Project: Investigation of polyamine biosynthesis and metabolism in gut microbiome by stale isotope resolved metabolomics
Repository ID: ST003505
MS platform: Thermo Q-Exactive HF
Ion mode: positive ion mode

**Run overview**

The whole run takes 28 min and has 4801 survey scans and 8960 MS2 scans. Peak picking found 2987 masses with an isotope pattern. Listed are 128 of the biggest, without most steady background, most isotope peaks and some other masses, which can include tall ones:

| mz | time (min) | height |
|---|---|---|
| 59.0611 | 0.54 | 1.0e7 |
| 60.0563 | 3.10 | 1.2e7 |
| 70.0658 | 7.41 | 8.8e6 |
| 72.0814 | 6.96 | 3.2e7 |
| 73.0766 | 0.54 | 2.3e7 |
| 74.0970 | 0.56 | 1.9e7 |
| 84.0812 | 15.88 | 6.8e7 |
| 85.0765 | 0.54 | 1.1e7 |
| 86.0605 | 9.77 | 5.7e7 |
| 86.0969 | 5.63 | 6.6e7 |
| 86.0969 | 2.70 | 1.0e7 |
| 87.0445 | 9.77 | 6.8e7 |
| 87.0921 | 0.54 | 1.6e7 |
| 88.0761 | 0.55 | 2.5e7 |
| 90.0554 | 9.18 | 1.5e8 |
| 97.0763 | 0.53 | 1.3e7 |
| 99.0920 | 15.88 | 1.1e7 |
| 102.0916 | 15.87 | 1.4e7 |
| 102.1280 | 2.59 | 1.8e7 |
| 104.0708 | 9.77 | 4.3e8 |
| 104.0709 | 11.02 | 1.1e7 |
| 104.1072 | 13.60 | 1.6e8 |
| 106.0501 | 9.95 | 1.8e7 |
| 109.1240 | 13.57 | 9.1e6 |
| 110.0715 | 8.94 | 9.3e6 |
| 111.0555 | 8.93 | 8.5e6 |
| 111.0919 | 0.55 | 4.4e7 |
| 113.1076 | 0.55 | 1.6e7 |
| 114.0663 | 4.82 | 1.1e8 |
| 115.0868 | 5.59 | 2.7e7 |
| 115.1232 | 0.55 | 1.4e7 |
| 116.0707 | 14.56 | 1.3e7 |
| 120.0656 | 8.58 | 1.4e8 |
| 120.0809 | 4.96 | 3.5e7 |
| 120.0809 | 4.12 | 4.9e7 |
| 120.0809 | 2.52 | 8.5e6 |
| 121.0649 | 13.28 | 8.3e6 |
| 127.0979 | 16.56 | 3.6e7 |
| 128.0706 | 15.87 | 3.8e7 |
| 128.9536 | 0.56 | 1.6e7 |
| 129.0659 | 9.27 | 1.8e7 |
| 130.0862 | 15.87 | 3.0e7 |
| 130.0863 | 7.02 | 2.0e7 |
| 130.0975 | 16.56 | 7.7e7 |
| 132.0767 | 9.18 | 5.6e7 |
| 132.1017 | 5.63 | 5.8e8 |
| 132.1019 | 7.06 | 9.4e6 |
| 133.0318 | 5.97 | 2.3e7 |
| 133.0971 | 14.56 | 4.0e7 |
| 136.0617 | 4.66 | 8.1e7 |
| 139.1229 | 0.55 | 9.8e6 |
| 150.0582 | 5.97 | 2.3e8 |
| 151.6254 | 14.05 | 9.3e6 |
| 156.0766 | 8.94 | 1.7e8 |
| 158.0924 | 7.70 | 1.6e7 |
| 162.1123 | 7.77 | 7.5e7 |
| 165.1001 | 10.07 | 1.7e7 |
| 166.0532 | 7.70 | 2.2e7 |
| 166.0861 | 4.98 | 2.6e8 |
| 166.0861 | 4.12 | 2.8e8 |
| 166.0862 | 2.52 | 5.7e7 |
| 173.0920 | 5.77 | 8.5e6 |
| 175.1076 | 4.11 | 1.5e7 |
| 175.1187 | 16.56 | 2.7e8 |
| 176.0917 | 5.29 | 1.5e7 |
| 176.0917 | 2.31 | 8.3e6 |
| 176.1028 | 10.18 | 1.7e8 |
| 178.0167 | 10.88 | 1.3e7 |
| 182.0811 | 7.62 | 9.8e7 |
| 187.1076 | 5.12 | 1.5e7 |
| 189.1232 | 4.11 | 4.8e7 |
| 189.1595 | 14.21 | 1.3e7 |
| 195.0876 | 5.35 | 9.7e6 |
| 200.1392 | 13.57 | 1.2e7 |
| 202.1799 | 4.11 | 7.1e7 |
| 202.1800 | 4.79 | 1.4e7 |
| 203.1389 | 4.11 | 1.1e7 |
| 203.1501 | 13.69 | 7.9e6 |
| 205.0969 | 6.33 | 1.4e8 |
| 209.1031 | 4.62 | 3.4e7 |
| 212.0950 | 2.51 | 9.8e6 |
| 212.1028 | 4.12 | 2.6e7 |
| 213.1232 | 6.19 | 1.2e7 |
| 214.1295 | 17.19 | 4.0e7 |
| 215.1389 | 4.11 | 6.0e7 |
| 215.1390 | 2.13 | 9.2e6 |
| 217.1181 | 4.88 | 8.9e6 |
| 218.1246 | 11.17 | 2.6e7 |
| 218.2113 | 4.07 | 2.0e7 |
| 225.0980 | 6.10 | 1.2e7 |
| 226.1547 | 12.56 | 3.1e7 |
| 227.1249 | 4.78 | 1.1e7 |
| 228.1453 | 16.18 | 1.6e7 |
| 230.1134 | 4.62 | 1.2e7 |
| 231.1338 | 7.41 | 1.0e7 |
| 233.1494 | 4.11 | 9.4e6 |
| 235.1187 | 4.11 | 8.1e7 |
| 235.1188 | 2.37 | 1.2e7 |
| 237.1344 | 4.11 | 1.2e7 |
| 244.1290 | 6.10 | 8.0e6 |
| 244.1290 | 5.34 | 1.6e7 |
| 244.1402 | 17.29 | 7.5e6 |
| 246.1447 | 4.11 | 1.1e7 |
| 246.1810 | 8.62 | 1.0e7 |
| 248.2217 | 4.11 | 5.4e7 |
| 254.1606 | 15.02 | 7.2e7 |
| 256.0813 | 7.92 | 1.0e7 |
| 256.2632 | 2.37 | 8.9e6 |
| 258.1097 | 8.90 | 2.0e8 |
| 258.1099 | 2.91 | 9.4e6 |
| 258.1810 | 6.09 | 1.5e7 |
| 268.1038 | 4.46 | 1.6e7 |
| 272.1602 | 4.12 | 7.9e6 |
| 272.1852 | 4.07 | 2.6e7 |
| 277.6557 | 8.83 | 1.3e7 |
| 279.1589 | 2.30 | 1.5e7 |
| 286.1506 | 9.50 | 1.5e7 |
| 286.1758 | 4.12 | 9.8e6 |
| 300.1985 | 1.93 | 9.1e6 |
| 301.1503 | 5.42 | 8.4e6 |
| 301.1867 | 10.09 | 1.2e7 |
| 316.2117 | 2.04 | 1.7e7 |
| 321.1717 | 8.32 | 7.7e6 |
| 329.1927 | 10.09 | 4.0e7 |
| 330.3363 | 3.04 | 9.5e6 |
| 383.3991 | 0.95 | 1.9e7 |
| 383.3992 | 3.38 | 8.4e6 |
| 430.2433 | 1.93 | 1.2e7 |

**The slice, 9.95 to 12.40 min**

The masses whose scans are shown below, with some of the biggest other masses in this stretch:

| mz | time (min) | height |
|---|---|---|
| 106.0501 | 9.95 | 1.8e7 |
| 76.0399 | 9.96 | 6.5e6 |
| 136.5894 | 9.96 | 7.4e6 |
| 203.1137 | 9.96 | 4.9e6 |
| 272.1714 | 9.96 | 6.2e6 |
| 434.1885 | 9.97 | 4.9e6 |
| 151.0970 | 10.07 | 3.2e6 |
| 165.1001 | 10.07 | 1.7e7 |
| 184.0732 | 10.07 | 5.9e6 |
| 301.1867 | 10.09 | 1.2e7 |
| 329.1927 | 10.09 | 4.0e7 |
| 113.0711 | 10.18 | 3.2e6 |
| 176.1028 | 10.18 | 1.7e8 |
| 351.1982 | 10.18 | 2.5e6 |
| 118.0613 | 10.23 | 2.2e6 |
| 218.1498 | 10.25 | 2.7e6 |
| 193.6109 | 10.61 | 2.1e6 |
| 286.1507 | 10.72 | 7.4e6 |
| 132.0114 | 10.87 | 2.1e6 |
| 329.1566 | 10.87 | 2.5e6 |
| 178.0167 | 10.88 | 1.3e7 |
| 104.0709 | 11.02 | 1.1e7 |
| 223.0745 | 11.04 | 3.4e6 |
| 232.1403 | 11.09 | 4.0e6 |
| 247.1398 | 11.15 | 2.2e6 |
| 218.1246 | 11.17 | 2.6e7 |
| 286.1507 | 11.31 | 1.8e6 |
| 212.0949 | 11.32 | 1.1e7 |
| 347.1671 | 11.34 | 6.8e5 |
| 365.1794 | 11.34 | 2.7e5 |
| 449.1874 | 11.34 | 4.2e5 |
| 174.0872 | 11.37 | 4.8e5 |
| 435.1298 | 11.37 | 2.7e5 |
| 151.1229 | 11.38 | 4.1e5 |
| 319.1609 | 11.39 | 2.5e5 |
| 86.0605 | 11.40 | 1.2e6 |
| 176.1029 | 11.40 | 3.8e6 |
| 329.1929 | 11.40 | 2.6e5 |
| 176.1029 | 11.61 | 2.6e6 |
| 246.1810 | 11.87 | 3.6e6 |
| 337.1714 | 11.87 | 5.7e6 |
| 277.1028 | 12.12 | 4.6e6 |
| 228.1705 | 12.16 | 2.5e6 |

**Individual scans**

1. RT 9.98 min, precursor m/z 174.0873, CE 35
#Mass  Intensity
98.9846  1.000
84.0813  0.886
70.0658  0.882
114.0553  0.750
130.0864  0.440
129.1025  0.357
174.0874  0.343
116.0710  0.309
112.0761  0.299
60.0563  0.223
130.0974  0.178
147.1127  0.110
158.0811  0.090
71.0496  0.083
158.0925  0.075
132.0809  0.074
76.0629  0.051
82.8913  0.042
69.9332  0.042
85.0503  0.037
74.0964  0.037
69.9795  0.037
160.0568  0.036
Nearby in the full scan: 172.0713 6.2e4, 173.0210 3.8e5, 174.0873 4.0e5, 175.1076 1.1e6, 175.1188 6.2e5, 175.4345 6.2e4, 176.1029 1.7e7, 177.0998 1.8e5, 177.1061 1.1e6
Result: Ion C6H12N3O3+, likely [M+H]+ of C6H11N3O3; structure open. Estimated probability 0.84.
Ranked candidates for C6H11N3O3 [M+H]+:
2-oxoarginine, N=C(N)NCCCC(=O)C(=O)O: 0.35
something else: 0.65
Fragment ions:
70.0658: C4H8N+
71.0496: C4H7O+
84.0813: C5H10N+ (CH2N2O3 lost)
114.0553: C5H8NO2+ (CH4N2O lost)
116.0710: C5H10NO2+ (CH2N2O lost)
130.0974: C5H12N3O+ (CO2 lost)
174.0874: C6H12N3O3+ precursor

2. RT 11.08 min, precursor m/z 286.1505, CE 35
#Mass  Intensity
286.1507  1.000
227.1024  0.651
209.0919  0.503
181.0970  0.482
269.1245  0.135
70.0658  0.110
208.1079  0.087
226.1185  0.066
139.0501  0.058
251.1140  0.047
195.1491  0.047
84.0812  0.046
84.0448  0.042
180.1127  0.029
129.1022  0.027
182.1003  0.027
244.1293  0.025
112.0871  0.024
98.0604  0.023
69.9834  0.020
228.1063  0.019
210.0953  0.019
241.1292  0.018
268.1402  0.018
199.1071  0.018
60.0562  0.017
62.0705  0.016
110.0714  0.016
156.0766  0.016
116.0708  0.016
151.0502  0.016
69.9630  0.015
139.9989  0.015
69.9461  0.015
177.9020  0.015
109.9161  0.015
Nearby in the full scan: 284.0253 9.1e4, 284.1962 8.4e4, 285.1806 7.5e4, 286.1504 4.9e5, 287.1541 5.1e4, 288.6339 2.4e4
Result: Ion C11H20N5O4+, likely [M+H]+ of C11H19N5O4; structure open. Estimated probability 0.97.
Ranked candidates for C11H19N5O4 [M+H]+:
cyclo(L-arginyl-glutamyl), N=C(N)NCCCC1NC(=O)C(CCC(=O)O)NC1=O: 0.50
NC(N)=NCCCC(NC(=O)C1CCC(=O)N1)C(=O)O: 0.03
something else: 0.47
Fragment ions:
70.0658: C4H8N+
84.0448: C4H6NO+
84.0812: C5H10N+
129.1022: C6H13N2O+
139.0501: C6H7N2O2+
180.1127: C9H14N3O+
181.0970: C9H13N2O2+
208.1079: C10H14N3O2+ (CH6N2O2 lost)
209.0919: C10H13N2O3+ (CH7N3O lost)
226.1185: C10H16N3O3+ (CH4N2O lost)
227.1024: C10H15N2O4+ (CH5N3 lost)
251.1140: C11H15N4O3+ (H2O + NH3 lost)
269.1245: C11H17N4O4+ (NH3 lost)
286.1507: C11H20N5O4+ precursor

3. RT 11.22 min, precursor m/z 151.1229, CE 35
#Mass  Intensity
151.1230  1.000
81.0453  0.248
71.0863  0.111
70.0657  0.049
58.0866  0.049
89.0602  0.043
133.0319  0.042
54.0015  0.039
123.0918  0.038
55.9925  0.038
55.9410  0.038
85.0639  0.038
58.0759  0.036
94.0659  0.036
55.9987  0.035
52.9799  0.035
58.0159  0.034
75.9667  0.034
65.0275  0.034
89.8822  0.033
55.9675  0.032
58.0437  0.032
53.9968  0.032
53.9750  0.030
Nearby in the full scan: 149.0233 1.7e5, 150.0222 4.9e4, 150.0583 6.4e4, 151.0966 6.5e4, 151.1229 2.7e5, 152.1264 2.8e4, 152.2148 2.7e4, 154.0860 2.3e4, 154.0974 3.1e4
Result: Best ion formula, uncertain: C9H15N2+.

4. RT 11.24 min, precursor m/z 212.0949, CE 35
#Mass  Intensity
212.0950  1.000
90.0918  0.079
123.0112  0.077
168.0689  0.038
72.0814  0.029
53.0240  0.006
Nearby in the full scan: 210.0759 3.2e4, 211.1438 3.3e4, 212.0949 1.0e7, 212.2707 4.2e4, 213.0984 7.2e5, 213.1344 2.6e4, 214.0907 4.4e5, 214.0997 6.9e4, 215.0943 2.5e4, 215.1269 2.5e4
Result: The ion is C7H18NO4S+. Estimated probability 1.00.
Fragment ions:
72.0814: C4H10N+
90.0918: C4H12NO+
123.0112: C3H7O3S+ (C4H11NO lost)
168.0689: C5H14NO3S+ (C2H4O lost)
212.0950: C7H18NO4S+ precursor

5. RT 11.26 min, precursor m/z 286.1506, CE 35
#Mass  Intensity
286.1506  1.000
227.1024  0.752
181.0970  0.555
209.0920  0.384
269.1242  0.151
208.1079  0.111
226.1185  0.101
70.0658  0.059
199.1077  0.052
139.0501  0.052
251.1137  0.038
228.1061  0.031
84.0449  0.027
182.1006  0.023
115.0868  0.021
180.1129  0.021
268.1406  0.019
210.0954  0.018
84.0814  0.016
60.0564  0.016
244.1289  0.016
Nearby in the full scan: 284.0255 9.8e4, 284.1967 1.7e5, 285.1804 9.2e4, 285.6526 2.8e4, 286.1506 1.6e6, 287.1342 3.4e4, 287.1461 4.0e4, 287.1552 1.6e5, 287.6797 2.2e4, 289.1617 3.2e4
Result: Ion C11H20N5O4+, likely [M+H]+ of C11H19N5O4; structure open. Estimated probability 0.96.
Ranked candidates for C11H19N5O4 [M+H]+:
cyclo(L-arginyl-glutamyl), N=C(N)NCCCC1NC(=O)C(CCC(=O)O)NC1=O: 0.48
something else: 0.52
Fragment ions:
70.0658: C4H8N+
139.0501: C6H7N2O2+
181.0970: C9H13N2O2+
199.1077: C9H15N2O3+ (C2H5N3O lost)
208.1079: C10H14N3O2+ (CH6N2O2 lost)
209.0920: C10H13N2O3+ (CH7N3O lost)
226.1185: C10H16N3O3+ (CH4N2O lost)
227.1024: C10H15N2O4+ (CH5N3 lost)
251.1137: C11H15N4O3+ (H2O + NH3 lost)
269.1242: C11H17N4O4+ (NH3 lost)
286.1506: C11H20N5O4+ precursor

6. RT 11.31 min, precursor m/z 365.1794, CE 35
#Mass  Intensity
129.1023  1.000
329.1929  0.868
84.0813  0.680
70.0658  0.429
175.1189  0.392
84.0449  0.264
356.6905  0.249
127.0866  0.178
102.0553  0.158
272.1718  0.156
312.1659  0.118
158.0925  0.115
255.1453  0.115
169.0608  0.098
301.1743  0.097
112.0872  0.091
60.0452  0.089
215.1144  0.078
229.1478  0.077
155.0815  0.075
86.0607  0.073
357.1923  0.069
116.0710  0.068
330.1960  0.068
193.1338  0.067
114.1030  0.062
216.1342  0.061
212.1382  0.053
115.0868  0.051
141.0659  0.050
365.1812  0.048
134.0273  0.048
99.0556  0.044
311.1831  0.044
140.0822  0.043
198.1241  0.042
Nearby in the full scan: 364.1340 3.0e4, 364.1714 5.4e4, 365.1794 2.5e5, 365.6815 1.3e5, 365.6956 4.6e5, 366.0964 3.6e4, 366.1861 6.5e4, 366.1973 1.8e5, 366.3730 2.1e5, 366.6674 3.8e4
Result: Fragments with one fitting formula: 169.0608 C7H9N2O3+, 158.0925 C6H12N3O2+, 155.0815 C7H11N2O2+, 141.0659 C6H9N2O2+, 129.1023 C6H13N2O+, 127.0866 C6H11N2O+, 116.0710 C5H10NO2+, 115.0868 C5H11N2O+, 114.1030 C5H12N3+, 112.0872 C5H10N3+, 102.0553 C4H8NO2+, 86.0607 C4H8NO+, 84.0813 C5H10N+, 84.0449 C4H6NO+, 70.0658 C4H8N+. Possible markers: 84.0813 (lysine or pipecolate immonium), 84.0449 (glutamate or glutamine fragment), 70.0658 (proline immonium). Formula: undetermined. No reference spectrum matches. The spectrum may be mixed.

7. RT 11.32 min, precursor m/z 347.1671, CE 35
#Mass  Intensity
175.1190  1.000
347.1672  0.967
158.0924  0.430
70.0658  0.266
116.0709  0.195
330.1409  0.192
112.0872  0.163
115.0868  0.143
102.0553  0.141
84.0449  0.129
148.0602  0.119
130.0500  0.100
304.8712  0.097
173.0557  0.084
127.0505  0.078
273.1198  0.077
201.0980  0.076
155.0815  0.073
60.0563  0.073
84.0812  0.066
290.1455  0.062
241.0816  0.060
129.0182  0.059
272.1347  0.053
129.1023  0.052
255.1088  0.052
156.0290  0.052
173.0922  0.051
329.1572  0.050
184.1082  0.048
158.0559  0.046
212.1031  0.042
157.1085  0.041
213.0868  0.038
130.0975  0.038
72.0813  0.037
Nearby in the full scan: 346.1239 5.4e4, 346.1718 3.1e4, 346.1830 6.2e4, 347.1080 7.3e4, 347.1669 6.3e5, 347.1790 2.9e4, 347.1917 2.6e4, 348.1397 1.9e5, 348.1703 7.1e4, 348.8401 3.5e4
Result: Ion C12H23N6O6+, likely [M+H]+ of C12H22N6O6; structure open. Estimated probability 0.99.
Fragment ions:
70.0658: C4H8N+
84.0449: C4H6NO+
84.0812: C5H10N+
102.0553: C4H8NO2+
112.0872: C5H10N3+
115.0868: C5H11N2O+
116.0709: C5H10NO2+
127.0505: C5H7N2O2+
129.0182: C5H5O4+
129.1023: C6H13N2O+
130.0500: C5H8NO3+
148.0602: C5H10NO4+
155.0815: C7H11N2O2+
156.0290: C6H6NO4+
157.1085: C6H13N4O+
158.0559: C5H8N3O3+
158.0924: C6H12N3O2+
173.0557: C6H9N2O4+
173.0922: C7H13N2O3+
175.1190: C6H15N4O2+
184.1082: C8H14N3O2+
201.0980: C7H13N4O3+
212.1031: C9H14N3O3+
241.0816: C10H13N2O5+
255.1088: C10H15N4O4+ (C2H8N2O2 lost)
273.1198: C10H17N4O5+ (C2H6N2O lost)
329.1572: C12H21N6O5+ (H2O lost)
330.1409: C12H20N5O6+ (NH3 lost)
347.1672: C12H23N6O6+ precursor

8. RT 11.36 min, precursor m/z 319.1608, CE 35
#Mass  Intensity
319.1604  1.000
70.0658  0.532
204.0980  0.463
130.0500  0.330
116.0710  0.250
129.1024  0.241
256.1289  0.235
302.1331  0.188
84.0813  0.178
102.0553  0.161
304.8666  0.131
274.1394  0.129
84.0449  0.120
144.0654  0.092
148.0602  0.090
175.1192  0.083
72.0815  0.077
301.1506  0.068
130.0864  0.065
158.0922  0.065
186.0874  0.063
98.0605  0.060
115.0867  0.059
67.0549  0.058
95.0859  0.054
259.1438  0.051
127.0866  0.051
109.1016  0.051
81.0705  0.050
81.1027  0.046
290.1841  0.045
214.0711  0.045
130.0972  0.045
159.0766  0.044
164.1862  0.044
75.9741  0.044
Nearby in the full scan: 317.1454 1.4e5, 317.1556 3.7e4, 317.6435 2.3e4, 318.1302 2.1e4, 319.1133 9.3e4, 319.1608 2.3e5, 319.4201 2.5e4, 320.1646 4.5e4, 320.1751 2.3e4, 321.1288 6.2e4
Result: The ion is C12H23N4O6+. Estimated probability 0.98.
Fragment ions:
67.0549: C5H7+
70.0658: C4H8N+
72.0815: C4H10N+
81.0705: C6H9+
84.0449: C4H6NO+
84.0813: C5H10N+
95.0859: C7H11+
98.0605: C5H8NO+
102.0553: C4H8NO2+
109.1016: C8H13+
115.0867: C5H11N2O+
116.0710: C5H10NO2+
127.0866: C6H11N2O+
129.1024: C6H13N2O+
130.0500: C5H8NO3+
130.0864: C6H12NO2+
130.0972: C5H12N3O+
144.0654: C6H10NO3+
148.0602: C5H10NO4+
158.0922: C6H12N3O2+
159.0766: C6H11N2O3+
175.1192: C6H15N4O2+
186.0874: C7H12N3O3+
204.0980: C7H14N3O4+
214.0711: C9H12NO5+
256.1289: C11H18N3O4+ (CH5NO2 lost)
301.1506: C12H21N4O5+ (H2O lost)
319.1604: C12H23N4O6+ precursor

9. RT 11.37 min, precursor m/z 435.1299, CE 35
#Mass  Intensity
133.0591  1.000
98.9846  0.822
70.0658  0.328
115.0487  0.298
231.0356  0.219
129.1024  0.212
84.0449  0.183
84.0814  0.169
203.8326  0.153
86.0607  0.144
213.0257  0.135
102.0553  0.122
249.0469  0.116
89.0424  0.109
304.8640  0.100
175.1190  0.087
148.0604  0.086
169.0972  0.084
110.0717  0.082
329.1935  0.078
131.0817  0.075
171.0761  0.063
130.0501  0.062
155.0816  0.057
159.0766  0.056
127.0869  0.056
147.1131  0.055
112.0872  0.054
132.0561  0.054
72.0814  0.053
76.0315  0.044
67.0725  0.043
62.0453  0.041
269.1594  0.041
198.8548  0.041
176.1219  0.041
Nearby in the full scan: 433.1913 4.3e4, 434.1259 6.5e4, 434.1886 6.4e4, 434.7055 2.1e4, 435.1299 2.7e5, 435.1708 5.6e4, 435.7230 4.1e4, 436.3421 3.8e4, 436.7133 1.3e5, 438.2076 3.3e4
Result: Fragments with one fitting formula: 169.0972 C8H13N2O2+, 159.0766 C6H11N2O3+, 155.0816 C7H11N2O2+, 147.1131 C6H15N2O2+, 132.0561 C7H6N3+, 131.0817 C5H11N2O2+, 130.0501 C5H8NO3+, 129.1024 C6H13N2O+, 127.0869 C6H11N2O+, 112.0872 C5H10N3+, 110.0717 C5H8N3+, 102.0553 C4H8NO2+, 86.0607 C4H8NO+, 84.0814 C5H10N+, 84.0449 C4H6NO+, 72.0814 C4H10N+, 70.0658 C4H8N+. Possible markers: 84.0814 (lysine or pipecolate immonium), 84.0449 (glutamate or glutamine fragment), 70.0658 (proline immonium). Formula: undetermined. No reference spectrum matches.

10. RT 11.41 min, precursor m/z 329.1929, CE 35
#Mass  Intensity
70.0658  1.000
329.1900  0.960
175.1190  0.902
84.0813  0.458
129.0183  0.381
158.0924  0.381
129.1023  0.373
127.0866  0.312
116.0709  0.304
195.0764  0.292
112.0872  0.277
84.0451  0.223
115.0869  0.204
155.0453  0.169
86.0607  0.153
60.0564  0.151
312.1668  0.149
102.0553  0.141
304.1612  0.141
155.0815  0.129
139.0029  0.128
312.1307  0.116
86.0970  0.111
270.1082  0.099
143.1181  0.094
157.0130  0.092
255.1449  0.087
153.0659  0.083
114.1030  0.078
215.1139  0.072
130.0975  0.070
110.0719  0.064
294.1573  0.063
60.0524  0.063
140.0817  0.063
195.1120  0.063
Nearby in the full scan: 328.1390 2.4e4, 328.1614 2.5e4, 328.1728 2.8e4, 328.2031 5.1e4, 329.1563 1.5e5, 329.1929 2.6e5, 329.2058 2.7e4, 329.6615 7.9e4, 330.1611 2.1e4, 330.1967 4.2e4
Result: Ranked ion formulas (unconfirmed): C13H25N6O4+ 0.78. Top candidate: [M+H]+ of C13H24N6O4. Assuming C13H25N6O4+: assigned product ions: 312.1668 C13H22N5O4+, 294.1573 C13H20N5O3+, 255.1449 C11H19N4O3+, 215.1139 C8H15N4O3+, 195.0764 C9H11N2O3+, 175.1190 C6H15N4O2+, 158.0924 C6H12N3O2+, 155.0815 C7H11N2O2+, 155.0453 C6H7N2O3+, 153.0659 C7H9N2O2+, 143.1181 C7H15N2O+, 140.0817 C6H10N3O+, 130.0975 C5H12N3O+, 129.1023 C6H13N2O+, 129.0183 C5H5O4+, 127.0866 C6H11N2O+, 116.0709 C5H10NO2+, 115.0869 C5H11N2O+, 114.1030 C5H12N3+, 112.0872 C5H10N3+, 110.0719 C5H8N3+, 102.0553 C4H8NO2+, 86.0970 C5H12N+, 86.0607 C4H8NO+, 84.0813 C5H10N+, 84.0451 C4H6NO+, 70.0658 C4H8N+. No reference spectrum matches. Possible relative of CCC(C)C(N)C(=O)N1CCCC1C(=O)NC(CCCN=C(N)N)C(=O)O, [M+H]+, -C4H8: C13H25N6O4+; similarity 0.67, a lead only. The spectrum may be mixed.

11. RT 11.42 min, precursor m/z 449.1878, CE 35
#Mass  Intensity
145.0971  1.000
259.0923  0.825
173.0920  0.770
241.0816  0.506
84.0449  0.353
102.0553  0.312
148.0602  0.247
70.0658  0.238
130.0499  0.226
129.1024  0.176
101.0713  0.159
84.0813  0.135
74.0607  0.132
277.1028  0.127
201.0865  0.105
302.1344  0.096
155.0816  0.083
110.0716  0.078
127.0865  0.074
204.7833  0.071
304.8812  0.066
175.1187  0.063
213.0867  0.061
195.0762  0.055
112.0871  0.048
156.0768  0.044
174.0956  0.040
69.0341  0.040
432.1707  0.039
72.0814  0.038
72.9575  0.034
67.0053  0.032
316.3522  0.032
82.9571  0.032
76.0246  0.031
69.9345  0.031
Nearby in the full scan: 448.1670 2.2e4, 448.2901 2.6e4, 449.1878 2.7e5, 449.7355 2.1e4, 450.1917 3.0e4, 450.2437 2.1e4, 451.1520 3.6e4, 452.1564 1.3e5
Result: Ion C17H29N4O10+, likely [M+H]+ of C17H28N4O10; structure open. Estimated probability 1.00.
Ranked candidates for C17H28N4O10 [M+H]+:
CC(NC(=O)C(N)C(C)O)C(=O)NC(CCC(=O)O)C(=O)NC(CCC(=O)O)C(=O)O (in silico): 0.11
something else: 0.89
Fragment ions:
70.0658: C4H8N+
74.0607: C3H8NO+
84.0449: C4H6NO+
84.0813: C5H10N+
101.0713: C4H9N2O+
102.0553: C4H8NO2+
110.0716: C5H8N3+
112.0871: C5H10N3+
127.0865: C6H11N2O+
129.1024: C6H13N2O+
130.0499: C5H8NO3+
145.0971: C6H13N2O2+
148.0602: C5H10NO4+
155.0816: C7H11N2O2+
156.0768: C6H10N3O2+
173.0920: C7H13N2O3+
175.1187: C6H15N4O2+
195.0762: C9H11N2O3+
201.0865: C8H13N2O4+
213.0867: C9H13N2O4+
241.0816: C10H13N2O5+
259.0923: C10H15N2O6+
277.1028: C10H17N2O7+
302.1344: C12H20N3O6+

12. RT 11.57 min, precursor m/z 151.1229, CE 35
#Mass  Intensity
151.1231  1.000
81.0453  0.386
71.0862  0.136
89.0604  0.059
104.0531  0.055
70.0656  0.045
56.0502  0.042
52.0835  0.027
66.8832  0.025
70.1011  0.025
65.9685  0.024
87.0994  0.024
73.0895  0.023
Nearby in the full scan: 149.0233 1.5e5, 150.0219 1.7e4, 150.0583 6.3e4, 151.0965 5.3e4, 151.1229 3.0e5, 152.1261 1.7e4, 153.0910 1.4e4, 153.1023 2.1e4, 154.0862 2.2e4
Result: The ion is C9H15N2+. Estimated probability 0.99.
Fragment ions:
56.0502: C3H6N+ (C6H9N lost)
70.0656: C4H8N+ (C5H7N lost)
71.0862: C5H11+ (C4H4N2 lost)
81.0453: C4H5N2+ (C5H10 lost)
151.1231: C9H15N2+ precursor

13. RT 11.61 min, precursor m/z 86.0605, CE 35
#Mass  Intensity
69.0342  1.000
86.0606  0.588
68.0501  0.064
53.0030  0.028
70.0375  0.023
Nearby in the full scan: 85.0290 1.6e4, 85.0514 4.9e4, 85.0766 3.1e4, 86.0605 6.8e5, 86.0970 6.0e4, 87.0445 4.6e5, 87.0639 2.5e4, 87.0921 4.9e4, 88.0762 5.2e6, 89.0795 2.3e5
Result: The ion is C4H8NO+. Estimated probability 0.92.
Fragment ions:
68.0501: C4H6N+ (H2O lost)
69.0342: C4H5O+ (NH3 lost)
86.0606: C4H8NO+ precursor

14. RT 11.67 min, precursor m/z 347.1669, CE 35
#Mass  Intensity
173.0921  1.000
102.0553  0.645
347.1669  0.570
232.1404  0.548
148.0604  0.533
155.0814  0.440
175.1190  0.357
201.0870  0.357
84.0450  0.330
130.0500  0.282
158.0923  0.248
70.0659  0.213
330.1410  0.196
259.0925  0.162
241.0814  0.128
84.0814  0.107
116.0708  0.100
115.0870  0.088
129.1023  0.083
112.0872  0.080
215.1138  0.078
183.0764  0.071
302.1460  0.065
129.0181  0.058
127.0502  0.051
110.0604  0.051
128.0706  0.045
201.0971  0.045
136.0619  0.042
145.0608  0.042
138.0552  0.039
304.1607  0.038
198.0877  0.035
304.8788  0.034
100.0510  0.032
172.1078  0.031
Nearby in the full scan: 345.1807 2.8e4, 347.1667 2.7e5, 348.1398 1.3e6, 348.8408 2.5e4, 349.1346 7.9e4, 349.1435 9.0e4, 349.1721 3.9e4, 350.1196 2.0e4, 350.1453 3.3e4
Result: Ion C12H23N6O6+, likely [M+H]+ of C12H22N6O6; structure open. Estimated probability 0.97.
Ranked candidates for C12H22N6O6 [M+H]+:
Asp-Gly-Arg, NC(N)=NCCCC(NC(=O)CNC(=O)C(N)CC(=O)O)C(=O)O: 0.14
something else: 0.86
Fragment ions:
70.0659: C4H8N+
84.0450: C4H6NO+
84.0814: C5H10N+
102.0553: C4H8NO2+
110.0604: C6H8NO+
112.0872: C5H10N3+
115.0870: C5H11N2O+
116.0708: C5H10NO2+
127.0502: C5H7N2O2+
128.0706: C6H10NO2+
129.0181: C5H5O4+
129.1023: C6H13N2O+
130.0500: C5H8NO3+
136.0619: C5H6N5+
145.0608: C5H9N2O3+
148.0604: C5H10NO4+
155.0814: C7H11N2O2+
158.0923: C6H12N3O2+
173.0921: C7H13N2O3+
175.1190: C6H15N4O2+
183.0764: C8H11N2O3+
201.0870: C8H13N2O4+
215.1138: C8H15N4O3+
232.1404: C8H18N5O3+
241.0814: C8H11N5O4+•
259.0925: C10H15N2O6+ (C2H8N4 lost)
302.1460: C11H20N5O5+ (CH3NO lost)
330.1410: C12H20N5O6+ (NH3 lost)
347.1669: C12H23N6O6+ precursor

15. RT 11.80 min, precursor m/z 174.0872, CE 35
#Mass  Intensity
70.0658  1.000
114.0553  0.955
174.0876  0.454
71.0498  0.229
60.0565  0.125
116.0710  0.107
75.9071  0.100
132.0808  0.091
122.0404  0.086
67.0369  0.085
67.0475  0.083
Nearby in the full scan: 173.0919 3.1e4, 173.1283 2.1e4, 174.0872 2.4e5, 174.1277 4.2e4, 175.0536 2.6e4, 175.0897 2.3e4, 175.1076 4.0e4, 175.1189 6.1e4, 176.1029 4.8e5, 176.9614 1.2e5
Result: [M+H]+ of C6H11N3O3; a weak lead is 2-oxoarginine, N=C(N)NCCCC(=O)C(=O)O or something close to it. Estimated probability 0.51.
Ranked candidates for C6H11N3O3 [M+H]+:
2-oxoarginine, N=C(N)NCCCC(=O)C(=O)O: 0.40
something else: 0.60
Fragment ions:
70.0658: C4H8N+
71.0498: C4H7O+
114.0553: C5H8NO2+ (CH4N2O lost)
116.0710: C5H10NO2+ (CH2N2O lost)
174.0876: C6H12N3O3+ precursor

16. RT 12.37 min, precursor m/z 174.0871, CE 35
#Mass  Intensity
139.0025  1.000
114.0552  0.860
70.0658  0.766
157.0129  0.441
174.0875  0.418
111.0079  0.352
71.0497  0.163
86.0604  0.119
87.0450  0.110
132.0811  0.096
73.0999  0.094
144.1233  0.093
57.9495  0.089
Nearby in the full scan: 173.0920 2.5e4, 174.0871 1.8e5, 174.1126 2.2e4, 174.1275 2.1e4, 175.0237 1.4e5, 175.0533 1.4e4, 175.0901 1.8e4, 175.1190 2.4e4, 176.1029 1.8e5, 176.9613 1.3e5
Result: The ion is C6H12N3O3+. A better scan would help confirm this. Estimated probability 0.92.
Ranked candidates for C6H11N3O3 [M+H]+:
2-oxoarginine, N=C(N)NCCCC(=O)C(=O)O: 0.33
5-(hydrazinylmethylideneamino)-2-oxopentanoic acid, NN=CNCCCC(=O)C(=O)O: 0.03
something else: 0.64
Fragment ions:
70.0658: C4H8N+
71.0497: C4H7O+
86.0604: C4H8NO+ (C2H4N2O2 lost)
87.0450: C4H7O2+ (C2H5N3O lost)
114.0552: C5H8NO2+ (CH4N2O lost)
174.0875: C6H12N3O3+ precursor

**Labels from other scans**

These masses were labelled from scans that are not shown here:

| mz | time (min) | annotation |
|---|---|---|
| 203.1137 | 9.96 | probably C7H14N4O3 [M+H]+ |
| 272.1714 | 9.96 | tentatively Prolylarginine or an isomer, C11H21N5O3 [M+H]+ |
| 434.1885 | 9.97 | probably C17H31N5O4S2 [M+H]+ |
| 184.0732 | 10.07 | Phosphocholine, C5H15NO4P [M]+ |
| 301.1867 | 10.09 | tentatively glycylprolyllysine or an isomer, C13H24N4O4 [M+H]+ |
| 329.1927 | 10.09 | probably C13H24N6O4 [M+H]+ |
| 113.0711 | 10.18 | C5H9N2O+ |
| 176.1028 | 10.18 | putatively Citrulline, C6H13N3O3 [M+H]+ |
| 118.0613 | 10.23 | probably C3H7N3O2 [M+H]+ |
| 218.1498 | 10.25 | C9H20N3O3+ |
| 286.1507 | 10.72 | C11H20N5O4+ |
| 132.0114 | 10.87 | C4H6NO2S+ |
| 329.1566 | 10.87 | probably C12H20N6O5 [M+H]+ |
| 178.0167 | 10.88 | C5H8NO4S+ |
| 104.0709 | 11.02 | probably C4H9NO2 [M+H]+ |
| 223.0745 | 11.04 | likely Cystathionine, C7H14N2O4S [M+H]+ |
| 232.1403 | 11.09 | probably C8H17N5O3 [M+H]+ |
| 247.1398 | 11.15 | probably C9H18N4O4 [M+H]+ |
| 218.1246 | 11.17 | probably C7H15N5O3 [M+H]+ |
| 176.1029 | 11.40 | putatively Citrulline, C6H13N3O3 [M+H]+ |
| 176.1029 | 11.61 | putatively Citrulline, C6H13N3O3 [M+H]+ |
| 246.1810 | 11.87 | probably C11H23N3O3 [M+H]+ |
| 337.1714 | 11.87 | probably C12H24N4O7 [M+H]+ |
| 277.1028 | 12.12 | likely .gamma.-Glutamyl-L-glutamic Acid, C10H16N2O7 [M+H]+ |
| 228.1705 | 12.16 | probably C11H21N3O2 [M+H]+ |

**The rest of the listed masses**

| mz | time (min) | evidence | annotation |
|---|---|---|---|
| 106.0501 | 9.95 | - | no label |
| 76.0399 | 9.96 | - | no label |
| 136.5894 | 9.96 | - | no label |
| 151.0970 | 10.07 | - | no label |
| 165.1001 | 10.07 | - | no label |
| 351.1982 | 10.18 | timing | probably [2M+H]+ of the molecule that gives 176.1028 (putatively Citrulline) |
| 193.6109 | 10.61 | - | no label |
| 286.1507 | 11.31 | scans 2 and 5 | probably C11H19N5O4 [M+H]+ |
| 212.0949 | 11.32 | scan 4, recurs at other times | C7H18NO4S+ (perhaps background, or a peak's tail) |
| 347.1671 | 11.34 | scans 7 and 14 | probably C12H22N6O6 [M+H]+ |
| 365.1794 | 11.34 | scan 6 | no label |
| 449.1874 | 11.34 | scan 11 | probably C17H28N4O10 [M+H]+ |
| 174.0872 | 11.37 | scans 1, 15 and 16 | tentatively 2-oxoarginine or an isomer, C6H11N3O3 [M+H]+ |
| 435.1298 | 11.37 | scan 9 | no label |
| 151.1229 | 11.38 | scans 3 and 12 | tentatively C9H15N2+ |
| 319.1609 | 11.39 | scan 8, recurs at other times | C12H23N4O6+ (perhaps background, or a peak's tail) |
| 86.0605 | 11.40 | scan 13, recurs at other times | C4H8NO+ (perhaps background, or a peak's tail) |
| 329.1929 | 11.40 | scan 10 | no label |

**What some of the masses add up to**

- At 10.18 min, 2 masses probably come from one molecule, putatively Citrulline (C6H13N3O3): 176.1028 [M+H]+ and 351.1982 [2M+H]+.